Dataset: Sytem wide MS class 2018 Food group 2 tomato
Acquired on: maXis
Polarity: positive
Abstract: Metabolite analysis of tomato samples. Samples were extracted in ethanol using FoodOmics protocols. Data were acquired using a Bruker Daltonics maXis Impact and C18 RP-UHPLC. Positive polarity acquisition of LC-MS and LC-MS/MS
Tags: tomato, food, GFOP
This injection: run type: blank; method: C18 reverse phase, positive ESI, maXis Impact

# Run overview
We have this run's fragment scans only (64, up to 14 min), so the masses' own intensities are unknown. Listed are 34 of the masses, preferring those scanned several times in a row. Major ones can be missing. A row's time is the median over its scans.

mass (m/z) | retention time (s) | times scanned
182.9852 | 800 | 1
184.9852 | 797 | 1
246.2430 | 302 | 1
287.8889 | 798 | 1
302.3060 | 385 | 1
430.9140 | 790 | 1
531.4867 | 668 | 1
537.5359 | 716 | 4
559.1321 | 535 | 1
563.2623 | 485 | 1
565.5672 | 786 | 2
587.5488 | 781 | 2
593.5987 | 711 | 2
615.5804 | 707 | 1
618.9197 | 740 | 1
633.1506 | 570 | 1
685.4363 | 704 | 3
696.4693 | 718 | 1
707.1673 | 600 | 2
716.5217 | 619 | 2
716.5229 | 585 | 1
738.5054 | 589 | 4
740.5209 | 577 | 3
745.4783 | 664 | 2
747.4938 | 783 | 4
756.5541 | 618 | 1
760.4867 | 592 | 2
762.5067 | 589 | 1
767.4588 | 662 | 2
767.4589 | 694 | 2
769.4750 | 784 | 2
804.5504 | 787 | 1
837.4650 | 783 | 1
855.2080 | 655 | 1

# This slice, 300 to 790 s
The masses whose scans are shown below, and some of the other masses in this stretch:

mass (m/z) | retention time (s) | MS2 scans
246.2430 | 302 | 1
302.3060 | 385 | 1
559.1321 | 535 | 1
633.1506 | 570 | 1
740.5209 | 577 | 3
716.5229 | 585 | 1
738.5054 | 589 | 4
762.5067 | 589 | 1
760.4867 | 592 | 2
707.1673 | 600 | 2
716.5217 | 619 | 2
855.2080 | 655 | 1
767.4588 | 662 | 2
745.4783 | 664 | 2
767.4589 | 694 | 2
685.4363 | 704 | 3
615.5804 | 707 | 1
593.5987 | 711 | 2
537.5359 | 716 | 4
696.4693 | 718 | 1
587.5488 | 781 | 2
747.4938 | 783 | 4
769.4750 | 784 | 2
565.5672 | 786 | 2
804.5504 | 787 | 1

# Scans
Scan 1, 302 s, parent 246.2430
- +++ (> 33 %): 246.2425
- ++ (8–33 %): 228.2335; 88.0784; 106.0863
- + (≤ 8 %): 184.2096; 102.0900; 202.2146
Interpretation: Ion formula C14H32NO2+; adduct and structure open. A better scan would help confirm this.
Annotated peaks:
- 246.2425: C14H32NO2+ (precursor)
- 228.2335: C14H30NO+ (loss of H2O)

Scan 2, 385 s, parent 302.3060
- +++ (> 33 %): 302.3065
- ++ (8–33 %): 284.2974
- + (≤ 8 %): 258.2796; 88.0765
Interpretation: Ion formula C18H40NO2+; adduct and structure open.

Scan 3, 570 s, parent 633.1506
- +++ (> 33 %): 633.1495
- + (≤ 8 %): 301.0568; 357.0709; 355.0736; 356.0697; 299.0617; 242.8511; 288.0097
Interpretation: Likely siloxane background ion.

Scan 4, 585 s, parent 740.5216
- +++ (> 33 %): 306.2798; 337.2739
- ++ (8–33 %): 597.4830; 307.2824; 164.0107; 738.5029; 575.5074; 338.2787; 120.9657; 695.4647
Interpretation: Tentatively LNAPE 18:2/N-18:2, CCCCCC=CCC=CCCCCCCCC(=O)NCCOP(=O)(O)OCC(O)COC(=O)CCCCCCCC=CCC=CCCCCC or a related isomer (C41H74NO8P, [M+H]+).
Annotated peaks:
- 695.4647: C39H68O8P+ (loss of C2H7N)
- 337.2739: C21H37O3+
- 306.2798: C20H36NO+
- 164.0107: C4H7NO4P+

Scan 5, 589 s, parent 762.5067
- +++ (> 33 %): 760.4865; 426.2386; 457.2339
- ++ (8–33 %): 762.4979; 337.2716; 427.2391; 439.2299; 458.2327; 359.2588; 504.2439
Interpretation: Ion formula C41H74NNaO8P+; adduct and structure open. This ion alone may not settle the call.

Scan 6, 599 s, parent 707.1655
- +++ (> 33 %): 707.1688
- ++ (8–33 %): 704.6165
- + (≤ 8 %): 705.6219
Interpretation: Likely siloxane background ion. A better scan would help confirm this.

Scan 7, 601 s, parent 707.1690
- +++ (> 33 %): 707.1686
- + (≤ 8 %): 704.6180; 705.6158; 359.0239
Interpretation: Likely siloxane background ion. A better scan would help confirm this.

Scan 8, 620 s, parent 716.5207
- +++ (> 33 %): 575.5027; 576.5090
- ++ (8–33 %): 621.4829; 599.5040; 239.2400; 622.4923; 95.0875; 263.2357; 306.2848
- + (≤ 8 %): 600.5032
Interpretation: PE 34:2, C39H74NO8P, [M+H]+; phosphatidylethanolamine by its class-specific fragments.
Annotated peaks:
- 621.4829: C34H70O7P+ (loss of C5H5NO)
- 600.5032: C38H66NO4+
- 576.5090: C33H71NO4P+
- 575.5027: C37H67O4+
- 263.2357: C18H31O+

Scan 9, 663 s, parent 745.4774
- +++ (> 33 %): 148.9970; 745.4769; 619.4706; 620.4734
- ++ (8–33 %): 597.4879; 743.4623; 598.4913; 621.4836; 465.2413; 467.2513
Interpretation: Ion C41H71NaO8P+, likely [M+Na]+ of C41H71O8P; structure open. Class: Glycerophospholipids.
Annotated peaks:
- 745.4769: C41H71NaO8P+ (precursor)
- 621.4836: C39H66NaO4+
- 467.2513: C23H41NaO6P+
- 148.9970: C2H7NaO4P+

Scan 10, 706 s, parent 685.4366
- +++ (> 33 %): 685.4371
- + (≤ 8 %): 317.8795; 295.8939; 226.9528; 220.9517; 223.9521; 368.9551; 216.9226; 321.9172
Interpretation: Ion formula C42H63NaO4P+; adduct and structure open. This ion alone may not settle the call.

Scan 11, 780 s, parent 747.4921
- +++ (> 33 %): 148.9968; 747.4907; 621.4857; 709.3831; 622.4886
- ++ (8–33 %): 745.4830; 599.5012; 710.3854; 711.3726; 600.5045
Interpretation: CCCCCC=CCC=CCCCCCCCC(=O)OCC(COP(=O)(O)OCC)OC(=O)CCCCCCCC=CCC=CCCCCC or a close isomer (C41H73O8P, [M+Na]+). Class: Glycerophospholipids.
Structure candidates for C41H73O8P [M+Na]+, most likely first:
- CCCCCC=CCC=CCCCCCCCC(=O)OCC(COP(=O)(O)OCC)OC(=O)CCCCCCCC=CCC=CCCCCC (21%)
- CCCCCC=CCC=CCC=CCC=CCCCC(=O)OC(COC(=O)CCCCCCCCCCCCCCC)COP(=O)(O)OCC (18%)
- CCC=CCC=CCC=CCC=CCCC(=O)OC(COC(=O)CCCCCCCCCCCCCCCCCCC)COP(=O)(O)OCC (4%)
- CCC=CCC=CCC=CCC=CCCCCCCCCCCC(=O)OC(COC(=O)CCCCCCCCCCC)COP(=O)(O)OCC (3%)
- none of these (54%)
Annotated peaks:
- 747.4907: C41H73NaO8P+ (precursor)
- 148.9968: C2H7NaO4P+

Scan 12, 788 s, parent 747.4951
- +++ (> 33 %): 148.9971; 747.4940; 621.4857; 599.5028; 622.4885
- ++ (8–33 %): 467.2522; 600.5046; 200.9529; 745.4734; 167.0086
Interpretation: Ion C41H73NaO8P+, likely [M+Na]+ of C41H73O8P; structure open. Class: Glycerophospholipids.
Annotated peaks:
- 747.4940: C41H73NaO8P+ (precursor)
- 467.2522: C23H41NaO6P+
- 167.0086: C2H9NaO5P+
- 148.9971: C2H7NaO4P+

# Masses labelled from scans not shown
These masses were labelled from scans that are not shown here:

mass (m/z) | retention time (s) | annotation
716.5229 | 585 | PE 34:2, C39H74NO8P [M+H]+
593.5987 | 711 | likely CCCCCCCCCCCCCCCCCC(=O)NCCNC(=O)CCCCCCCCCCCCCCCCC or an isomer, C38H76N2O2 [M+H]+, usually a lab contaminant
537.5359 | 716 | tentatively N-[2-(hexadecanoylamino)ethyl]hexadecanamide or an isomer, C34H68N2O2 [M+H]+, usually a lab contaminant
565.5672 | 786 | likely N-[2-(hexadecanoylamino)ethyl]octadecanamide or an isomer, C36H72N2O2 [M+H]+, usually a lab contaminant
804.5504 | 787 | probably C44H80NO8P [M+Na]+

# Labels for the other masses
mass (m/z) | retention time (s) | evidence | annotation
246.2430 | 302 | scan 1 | probably C14H32NO2+
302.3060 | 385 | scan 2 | probably C18H40NO2+
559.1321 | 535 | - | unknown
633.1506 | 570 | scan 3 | probably a siloxane background ion
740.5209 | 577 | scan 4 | tentatively LNAPE 18:2/N-18:2 or an isomer, C41H74NO8P [M+H]+
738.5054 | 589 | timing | probably [M+Na]+ of the molecule that gives 716.5229 (PE 34:2)
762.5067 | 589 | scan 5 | probably C41H74NNaO8P+
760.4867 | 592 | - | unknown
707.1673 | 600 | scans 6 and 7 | probably a siloxane background ion
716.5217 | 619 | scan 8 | PE 34:2, C39H74NO8P [M+H]+
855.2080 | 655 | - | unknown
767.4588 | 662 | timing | probably [M+2Na-H]+ of the molecule that gives 745.4783 (C41H71O8P)
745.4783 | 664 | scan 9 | probably C41H71O8P [M+Na]+
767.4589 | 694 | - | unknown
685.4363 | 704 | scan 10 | probably C42H63NaO4P+
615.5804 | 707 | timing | probably [M+Na]+ of the molecule that gives 593.5987 (C38H76N2O2), usually a lab contaminant
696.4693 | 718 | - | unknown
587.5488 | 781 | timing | probably [M+Na]+ of the molecule that gives 565.5672 (likely N-[2-(hexadecanoylamino)ethyl]octadecanamide or an isomer), usually a lab contaminant
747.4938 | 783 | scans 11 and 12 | CCCCCC=CCC=CCCCCCCCC(=O)OCC(COP(=O)(O)OCC)OC(=O)CCCCCCCC=CCC=CCCCCC or an isomer, C41H73O8P [M+Na]+
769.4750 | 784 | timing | probably [M+2Na-H]+ of the molecule that gives 747.4938 (C41H73O8P)

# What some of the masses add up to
- At 585 s, 2 masses probably come from one molecule, PE 34:2 (C39H74NO8P): 716.5229 [M+H]+ and 738.5054 [M+Na]+.
- At 664 s, 2 masses probably come from one molecule, C41H71O8P: 745.4783 [M+Na]+ and 767.4588 [M+2Na-H]+.
- At 711 s, 2 masses probably come from one molecule, likely CCCCCCCCCCCCCCCCCC(=O)NCCNC(=O)CCCCCCCCCCCCCCCCC or an isomer (C38H76N2O2), usually a lab contaminant: 593.5987 [M+H]+ and 615.5804 [M+Na]+.
- At 783 s, 2 masses probably come from one molecule, CCCCCC=CCC=CCCCCCCCC(=O)OCC(COP(=O)(O)OCC)OC(=O)CCCCCCCC=CCC=CCCCCC or an isomer (C41H73O8P): 747.4938 [M+Na]+ and 769.4750 [M+2Na-H]+.
- At 786 s, 2 masses probably come from one molecule, likely N-[2-(hexadecanoylamino)ethyl]octadecanamide or an isomer (C36H72N2O2), usually a lab contaminant: 565.5672 [M+H]+ and 587.5488 [M+Na]+.